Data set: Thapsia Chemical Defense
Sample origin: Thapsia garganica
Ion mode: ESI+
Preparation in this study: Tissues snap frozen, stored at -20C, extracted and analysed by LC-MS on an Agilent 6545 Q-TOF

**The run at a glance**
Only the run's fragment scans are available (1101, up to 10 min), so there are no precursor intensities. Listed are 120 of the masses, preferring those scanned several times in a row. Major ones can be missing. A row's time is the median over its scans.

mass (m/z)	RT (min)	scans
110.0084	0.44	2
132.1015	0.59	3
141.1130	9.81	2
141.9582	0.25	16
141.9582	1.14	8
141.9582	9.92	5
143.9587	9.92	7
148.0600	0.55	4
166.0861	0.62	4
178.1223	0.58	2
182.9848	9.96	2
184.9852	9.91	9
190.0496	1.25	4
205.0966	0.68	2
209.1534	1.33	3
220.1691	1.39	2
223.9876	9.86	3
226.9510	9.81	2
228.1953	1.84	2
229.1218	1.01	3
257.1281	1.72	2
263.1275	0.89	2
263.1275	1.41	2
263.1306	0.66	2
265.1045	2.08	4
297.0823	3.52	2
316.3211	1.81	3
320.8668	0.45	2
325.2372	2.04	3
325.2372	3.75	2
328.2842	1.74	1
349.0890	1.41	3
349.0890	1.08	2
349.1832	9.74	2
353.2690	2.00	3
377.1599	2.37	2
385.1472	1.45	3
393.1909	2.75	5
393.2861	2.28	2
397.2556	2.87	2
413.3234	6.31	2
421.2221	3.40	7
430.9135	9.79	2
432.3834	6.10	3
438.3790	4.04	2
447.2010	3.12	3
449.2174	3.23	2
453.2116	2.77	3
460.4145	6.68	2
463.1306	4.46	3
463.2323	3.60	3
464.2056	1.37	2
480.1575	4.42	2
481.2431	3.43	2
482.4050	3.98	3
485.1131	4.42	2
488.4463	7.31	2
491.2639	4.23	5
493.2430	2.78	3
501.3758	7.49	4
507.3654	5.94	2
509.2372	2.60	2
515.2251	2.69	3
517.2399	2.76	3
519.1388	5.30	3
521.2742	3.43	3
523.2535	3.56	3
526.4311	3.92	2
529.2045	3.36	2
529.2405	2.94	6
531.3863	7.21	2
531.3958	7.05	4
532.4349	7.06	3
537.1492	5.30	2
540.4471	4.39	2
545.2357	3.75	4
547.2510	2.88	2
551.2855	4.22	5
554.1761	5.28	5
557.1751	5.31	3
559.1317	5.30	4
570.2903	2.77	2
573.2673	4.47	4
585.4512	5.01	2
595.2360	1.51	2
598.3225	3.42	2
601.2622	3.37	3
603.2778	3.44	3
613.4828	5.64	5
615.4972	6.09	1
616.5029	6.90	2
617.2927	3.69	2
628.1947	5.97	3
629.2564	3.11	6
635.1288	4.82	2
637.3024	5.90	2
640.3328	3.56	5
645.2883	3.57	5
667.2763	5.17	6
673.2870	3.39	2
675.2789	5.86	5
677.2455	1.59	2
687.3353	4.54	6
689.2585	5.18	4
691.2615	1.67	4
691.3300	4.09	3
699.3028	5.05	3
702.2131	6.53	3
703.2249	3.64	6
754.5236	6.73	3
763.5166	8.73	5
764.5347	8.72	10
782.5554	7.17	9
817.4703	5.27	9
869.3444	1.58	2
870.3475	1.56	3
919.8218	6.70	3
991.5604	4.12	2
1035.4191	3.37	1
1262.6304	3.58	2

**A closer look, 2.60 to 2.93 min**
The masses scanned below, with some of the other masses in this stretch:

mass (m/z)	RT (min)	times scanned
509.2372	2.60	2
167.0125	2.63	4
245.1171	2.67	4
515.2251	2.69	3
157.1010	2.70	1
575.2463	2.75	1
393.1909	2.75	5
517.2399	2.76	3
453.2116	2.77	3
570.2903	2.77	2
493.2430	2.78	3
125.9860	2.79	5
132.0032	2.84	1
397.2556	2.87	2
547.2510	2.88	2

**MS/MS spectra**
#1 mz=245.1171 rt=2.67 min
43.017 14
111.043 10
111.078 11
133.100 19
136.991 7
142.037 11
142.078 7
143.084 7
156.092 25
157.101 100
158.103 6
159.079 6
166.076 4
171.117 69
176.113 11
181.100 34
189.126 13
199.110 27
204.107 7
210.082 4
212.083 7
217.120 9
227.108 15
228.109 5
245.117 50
Composition C15H17O3+; not identified further.
Peaks:
- 245.117 precursor
- 217.120 C14H17O2+ loss of CO
- 199.110 C14H15O+ loss of CH2O2
- 189.126 C13H17O+ loss of C2O2
- 181.100 C14H13+ loss of CH2O2 + H2O
- 171.117 C13H15+ loss of C2H2O3
- 159.079 C11H11O+ loss of C4H6O2
- 157.101 C12H13+ loss of C3H4O3
- 156.092 C12H12+•
- 143.084 C11H11+ loss of C4H6O3
- 133.100 C10H13+ loss of C5H4O3
- 111.043 C6H7O2+ loss of C9H10O
- 43.017 C2H3O+

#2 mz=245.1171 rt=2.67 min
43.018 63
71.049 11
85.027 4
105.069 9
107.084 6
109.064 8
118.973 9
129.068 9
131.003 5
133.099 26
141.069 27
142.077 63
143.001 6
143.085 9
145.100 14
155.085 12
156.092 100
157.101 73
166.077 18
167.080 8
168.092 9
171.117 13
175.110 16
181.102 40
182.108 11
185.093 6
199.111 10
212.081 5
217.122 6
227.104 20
Composition C15H17O3+; not identified further.
Peaks:
- 217.122 C14H17O2+ loss of CO
- 199.111 C14H15O+ loss of CH2O2
- 182.108 C14H14+•
- 181.102 C14H13+ loss of CH2O2 + H2O
- 175.110 C12H15O+ loss of C3H2O2
- 171.117 C13H15+ loss of C2H2O3
- 166.077 C13H10+•
- 157.101 C12H13+ loss of C3H4O3
- 156.092 C12H12+•
- 155.085 C12H11+ loss of C3H6O3
- 145.100 C11H13+ loss of C4H4O3
- 143.085 C11H11+ loss of C4H6O3
- 142.077 C11H10+•
- 141.069 C11H9+ loss of C4H8O3
- 109.064 C7H9O+ loss of C8H8O2
- 107.084 C8H11+ loss of C7H6O3
- 105.069 C8H9+ loss of C7H8O3
- 71.049 C4H7O+ loss of C11H10O2
- 43.018 C2H3O+

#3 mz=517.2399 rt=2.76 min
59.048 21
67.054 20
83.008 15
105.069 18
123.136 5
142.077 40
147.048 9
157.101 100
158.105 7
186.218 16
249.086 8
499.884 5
Likely formula C26H38O9 ([M+Na]+, ion C26H38NaO9+). Class: Prenol lipids. Another ion of the same compound would help confirm this.
Peaks:
- 249.086 C15H14NaO2+
- 157.101 C12H13+
- 142.077 C11H10+•
- 105.069 C8H9+
- 67.054 C5H7+
- 59.048 C3H7O+

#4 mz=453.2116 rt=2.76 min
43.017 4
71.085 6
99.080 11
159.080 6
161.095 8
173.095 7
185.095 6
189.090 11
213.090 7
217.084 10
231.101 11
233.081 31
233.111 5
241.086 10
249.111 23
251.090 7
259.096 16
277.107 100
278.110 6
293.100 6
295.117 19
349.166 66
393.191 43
Likely formula C23H32O9 ([M+H]+, ion C23H33O9+). Class: Prenol lipids.
Peaks:
- 393.191 C21H29O7+ loss of C2H4O2
- 349.166 C19H25O6+ loss of C4H8O3
- 295.117 C15H19O6+ loss of C8H14O3
- 293.100 C15H17O6+ loss of C8H16O3
- 277.107 C15H17O5+ loss of C8H16O4
- 259.096 C15H15O4+ loss of C8H18O5
- 251.090 C13H15O5+
- 249.111 C14H17O4+
- 241.086 C15H13O3+
- 233.081 C13H13O4+
- 231.101 C14H15O3+
- 217.084 C13H13O3+
- 213.090 C14H13O2+
- 189.090 C12H13O2+
- 185.095 C13H13O+
- 173.095 C12H13O+
- 161.095 C11H13O+
- 159.080 C11H11O+
- 99.080 C6H11O+
- 71.085 C5H11+
- 43.017 C2H3O+

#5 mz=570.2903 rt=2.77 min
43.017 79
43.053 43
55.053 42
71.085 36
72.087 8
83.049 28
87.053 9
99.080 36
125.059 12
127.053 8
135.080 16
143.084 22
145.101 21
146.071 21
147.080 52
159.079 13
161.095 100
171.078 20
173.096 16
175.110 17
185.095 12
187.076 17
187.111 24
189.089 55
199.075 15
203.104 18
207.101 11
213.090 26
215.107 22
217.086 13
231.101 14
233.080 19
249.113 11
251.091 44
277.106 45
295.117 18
Likely formula C28H40O11 ([M+NH4]+, ion C28H44NO11+).
Peaks:
- 295.117 C15H19O6+
- 277.106 C15H17O5+
- 251.091 C13H15O5+
- 249.113 C14H17O4+
- 233.080 C13H13O4+
- 231.101 C14H15O3+
- 217.086 C13H13O3+
- 215.107 C14H15O2+
- 213.090 C14H13O2+
- 207.101 C12H15O3+
- 199.075 C13H11O2+
- 187.111 C13H15O+
- 185.095 C13H13O+
- 173.096 C12H13O+
- 161.095 C11H13O+
- 159.079 C11H11O+
- 147.080 C10H11O+
- 146.071 C10H10O+•
- 145.101 C11H13+
- 143.084 C11H11+
- 135.080 C9H11O+
- 127.053 C10H7+
- 125.059 C7H9O2+
- 99.080 C6H11O+
- 83.049 C5H7O+
- 71.085 C5H11+
- 55.053 C4H7+
- 43.053 C3H7+
- 43.017 C2H3O+
Candidates for C28H40O11 [M+NH4]+, with the chance of each:
- CC=C(C)C(=O)OC1C(C)=C2C(C1OC(=O)CCCCC)C(C)(OC(C)=O)CC(O)C1(O)C2OC(=O)C1(C)O (22%)
- other (78%)

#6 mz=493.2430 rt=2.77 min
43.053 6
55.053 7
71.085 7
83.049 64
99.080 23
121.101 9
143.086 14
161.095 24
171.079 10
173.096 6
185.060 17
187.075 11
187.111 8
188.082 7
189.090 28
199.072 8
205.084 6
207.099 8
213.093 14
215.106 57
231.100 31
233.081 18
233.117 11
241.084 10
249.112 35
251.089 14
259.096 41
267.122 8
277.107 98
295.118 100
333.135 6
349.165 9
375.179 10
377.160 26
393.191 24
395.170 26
Likely formula C26H36O9 ([M+H]+, ion C26H37O9+).
Peaks:
- 395.170 C20H27O8+ loss of C6H10O
- 393.191 C21H29O7+ loss of C5H8O2
- 377.160 C20H25O7+ loss of C6H12O2
- 375.179 C21H27O6+ loss of C5H10O3
- 349.165 C19H25O6+ loss of C7H12O3
- 295.118 C15H19O6+ loss of C11H18O3
- 277.107 C15H17O5+
- 267.122 C14H19O5+
- 259.096 C15H15O4+
- 251.089 C13H15O5+
- 249.112 C14H17O4+
- 241.084 C15H13O3+
- 233.117 C14H17O3+
- 233.081 C13H13O4+
- 231.100 C14H15O3+
- 215.106 C14H15O2+
- 205.084 C12H13O3+
- 189.090 C12H13O2+
- 187.111 C13H15O+
- 187.075 C12H11O2+
- 185.060 C12H9O2+
- 173.096 C12H13O+
- 171.079 C12H11O+
- 161.095 C11H13O+
- 143.086 C11H11+
- 121.101 C9H13+
- 99.080 C6H11O+
- 83.049 C5H7O+
- 71.085 C5H11+
- 55.053 C4H7+
- 43.053 C3H7+

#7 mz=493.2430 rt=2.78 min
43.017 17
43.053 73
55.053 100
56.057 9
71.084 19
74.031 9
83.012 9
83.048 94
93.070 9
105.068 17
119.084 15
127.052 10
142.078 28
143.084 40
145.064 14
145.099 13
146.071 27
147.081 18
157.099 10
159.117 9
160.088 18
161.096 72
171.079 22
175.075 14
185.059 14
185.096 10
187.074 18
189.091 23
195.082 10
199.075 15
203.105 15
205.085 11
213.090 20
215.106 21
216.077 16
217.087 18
Composition C26H37O9+; not identified further.
Peaks:
- 217.087 C13H13O3+
- 216.077 C13H12O3+•
- 215.106 C14H15O2+
- 213.090 C14H13O2+
- 205.085 C12H13O3+
- 203.105 C13H15O2+
- 199.075 C13H11O2+
- 189.091 C12H13O2+
- 187.074 C12H11O2+
- 185.096 C13H13O+
- 185.059 C12H9O2+
- 175.075 C11H11O2+
- 171.079 C12H11O+
- 161.096 C11H13O+
- 160.088 C11H12O+•
- 159.117 C12H15+
- 147.081 C10H11O+
- 146.071 C10H10O+•
- 145.064 C10H9O+
- 143.084 C11H11+
- 142.078 C11H10+•
- 119.084 C9H11+
- 93.070 C7H9+
- 83.048 C5H7O+
- 83.012 C4H3O2+
- 71.084 C5H11+
- 55.053 C4H7+
- 43.053 C3H7+
- 43.017 C2H3O+

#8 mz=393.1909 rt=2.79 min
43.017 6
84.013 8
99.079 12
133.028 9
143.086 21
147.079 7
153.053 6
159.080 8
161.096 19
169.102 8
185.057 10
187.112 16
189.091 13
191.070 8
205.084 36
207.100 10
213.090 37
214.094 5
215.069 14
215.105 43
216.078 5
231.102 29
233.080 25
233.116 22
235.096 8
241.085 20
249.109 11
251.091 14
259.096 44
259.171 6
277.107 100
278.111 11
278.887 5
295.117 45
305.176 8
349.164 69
Likely formula C21H28O7 ([M+H]+, ion C21H29O7+).
Peaks:
- 349.164 C19H25O6+ loss of C2H4O
- 295.117 C15H19O6+ loss of C6H10O
- 277.107 C15H17O5+ loss of C6H12O2
- 259.096 C15H15O4+ loss of C6H14O3
- 251.091 C13H15O5+ loss of C8H14O2
- 235.096 C13H15O4+ loss of C8H14O3
- 233.116 C14H17O3+ loss of C7H12O4
- 233.080 C13H13O4+ loss of C8H16O3
- 231.102 C14H15O3+ loss of C7H14O4
- 215.105 C14H15O2+ loss of C7H14O5
- 215.069 C13H11O3+ loss of C8H18O4
- 213.090 C14H13O2+ loss of C7H16O5
- 207.100 C12H15O3+ loss of C9H14O4
- 205.084 C12H13O3+ loss of C9H16O4
- 191.070 C11H11O3+
- 189.091 C12H13O2+
- 187.112 C13H15O+
- 169.102 C13H13+
- 161.096 C11H13O+
- 159.080 C11H11O+
- 153.053 C8H9O3+
- 147.079 C10H11O+
- 143.086 C11H11+
- 133.028 C8H5O2+
- 99.079 C6H11O+
- 43.017 C2H3O+

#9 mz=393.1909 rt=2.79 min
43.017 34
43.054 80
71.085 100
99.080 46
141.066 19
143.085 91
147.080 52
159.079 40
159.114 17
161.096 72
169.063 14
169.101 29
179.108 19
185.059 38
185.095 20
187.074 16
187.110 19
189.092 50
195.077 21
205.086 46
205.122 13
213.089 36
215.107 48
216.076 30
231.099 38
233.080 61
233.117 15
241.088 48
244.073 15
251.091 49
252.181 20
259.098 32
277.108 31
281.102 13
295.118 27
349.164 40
Best ion formula, uncertain: C21H29O7+.
Peaks:
- 349.164 C19H25O6+ loss of C2H4O
- 295.118 C15H19O6+ loss of C6H10O
- 281.102 C14H17O6+ loss of C7H12O
- 259.098 C15H15O4+ loss of C6H14O3
- 251.091 C13H15O5+ loss of C8H14O2
- 244.073 C14H12O4+•
- 233.117 C14H17O3+ loss of C7H12O4
- 233.080 C13H13O4+ loss of C8H16O3
- 216.076 C13H12O3+•
- 215.107 C14H15O2+ loss of C7H14O5
- 213.089 C14H13O2+ loss of C7H16O5
- 205.122 C13H17O2+ loss of C8H12O5
- 205.086 C12H13O3+ loss of C9H16O4
- 189.092 C12H13O2+
- 187.074 C12H11O2+
- 185.095 C13H13O+
- 185.059 C12H9O2+
- 169.101 C13H13+
- 161.096 C11H13O+
- 159.079 C11H11O+
- 147.080 C10H11O+
- 143.085 C11H11+
- 99.080 C6H11O+
- 71.085 C5H11+
- 43.054 C3H7+
- 43.017 C2H3O+
Candidates for C21H28O7 [M+H]+, with the chance of each:
- C=C1C(=O)OC2C=C(CO)CCC=C(C=O)C(OC)C(OC(=O)C(C)CC)C12 (43%)
- other (57%)

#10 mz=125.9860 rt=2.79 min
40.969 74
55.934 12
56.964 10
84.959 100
Likely inorganic or metal-containing ion.

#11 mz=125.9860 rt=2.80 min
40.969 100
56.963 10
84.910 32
Likely inorganic or metal-containing ion. A better scan would help confirm this.

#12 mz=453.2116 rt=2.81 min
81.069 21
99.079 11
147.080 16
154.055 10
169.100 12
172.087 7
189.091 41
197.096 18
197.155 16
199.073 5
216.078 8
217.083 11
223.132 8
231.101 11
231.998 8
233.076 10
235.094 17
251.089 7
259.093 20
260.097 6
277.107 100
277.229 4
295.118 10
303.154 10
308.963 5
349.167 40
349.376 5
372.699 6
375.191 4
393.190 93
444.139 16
Likely formula C23H32O9 ([M+H]+, ion C23H33O9+). A better scan would help confirm this.
Peaks:
- 393.190 C21H29O7+ loss of C2H4O2
- 295.118 C15H19O6+ loss of C8H14O3
- 277.107 C15H17O5+ loss of C8H16O4
- 231.101 C14H15O3+
- 223.132 C13H19O3+
- 199.073 C13H11O2+
- 197.096 C14H13O+
- 189.091 C12H13O2+
- 169.100 C13H13+
- 147.080 C10H11O+
- 81.069 C6H9+

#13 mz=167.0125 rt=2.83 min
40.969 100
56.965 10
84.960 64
Likely inorganic or metal-containing ion.

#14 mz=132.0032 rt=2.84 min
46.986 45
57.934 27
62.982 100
Likely inorganic or metal-containing ion. A better scan would help confirm this.

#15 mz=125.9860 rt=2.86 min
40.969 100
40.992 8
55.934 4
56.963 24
Likely inorganic or metal-containing ion. A better scan would help confirm this.

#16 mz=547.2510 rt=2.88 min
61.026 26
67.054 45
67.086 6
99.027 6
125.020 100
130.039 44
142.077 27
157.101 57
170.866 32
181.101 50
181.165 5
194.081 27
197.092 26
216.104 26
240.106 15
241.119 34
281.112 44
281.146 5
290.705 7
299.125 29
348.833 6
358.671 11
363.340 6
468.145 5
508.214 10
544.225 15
Likely formula C27H40O10 ([M+Na]+, ion C27H40NaO10+). A better scan would help confirm this.
Peaks:
- 281.112 C16H18NaO3+
- 241.119 C14H18NaO2+
- 197.092 C12H14NaO+
- 181.101 C14H13+
- 157.101 C12H13+
- 142.077 C11H10+•
- 130.039 C7H7NaO+•
- 125.020 C4H6NaO3+
- 67.054 C5H7+

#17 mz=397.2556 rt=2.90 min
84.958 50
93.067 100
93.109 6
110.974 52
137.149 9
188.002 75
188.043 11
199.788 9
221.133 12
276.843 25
Best ion formula, uncertain: C22H37O6+. A better scan would help confirm this. Some main peaks are unassigned, so the spectrum may be mixed.

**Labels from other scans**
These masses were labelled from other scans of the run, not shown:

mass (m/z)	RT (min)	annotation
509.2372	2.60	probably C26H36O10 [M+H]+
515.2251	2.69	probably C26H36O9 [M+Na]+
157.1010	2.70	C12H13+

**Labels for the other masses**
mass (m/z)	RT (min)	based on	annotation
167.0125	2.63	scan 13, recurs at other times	probably an inorganic or metal-containing ion (perhaps background, or a peak's tail)
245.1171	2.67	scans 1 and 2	C15H17O3+
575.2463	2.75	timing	probably [M+Na]+ of the molecule that gives 570.2903 (C28H40O11)
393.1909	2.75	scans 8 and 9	probably C21H28O7 [M+H]+
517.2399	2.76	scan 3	probably C26H38O9 [M+Na]+
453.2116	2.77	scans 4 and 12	probably C23H32O9 [M+H]+
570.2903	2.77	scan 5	probably C28H40O11 [M+NH4]+
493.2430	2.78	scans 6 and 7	probably C26H36O9 [M+H]+
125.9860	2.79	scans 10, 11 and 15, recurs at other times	probably an inorganic or metal-containing ion (perhaps background, or a peak's tail)
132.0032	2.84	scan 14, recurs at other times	probably an inorganic or metal-containing ion (perhaps background, or a peak's tail)
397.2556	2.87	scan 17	tentatively C22H37O6+ (the spectrum may be mixed)
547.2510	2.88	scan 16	probably C27H40O10 [M+Na]+

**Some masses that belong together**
- At 2.77 min, 2 masses probably come from one molecule, C28H40O11: 570.2903 [M+NH4]+ and 575.2463 [M+Na]+.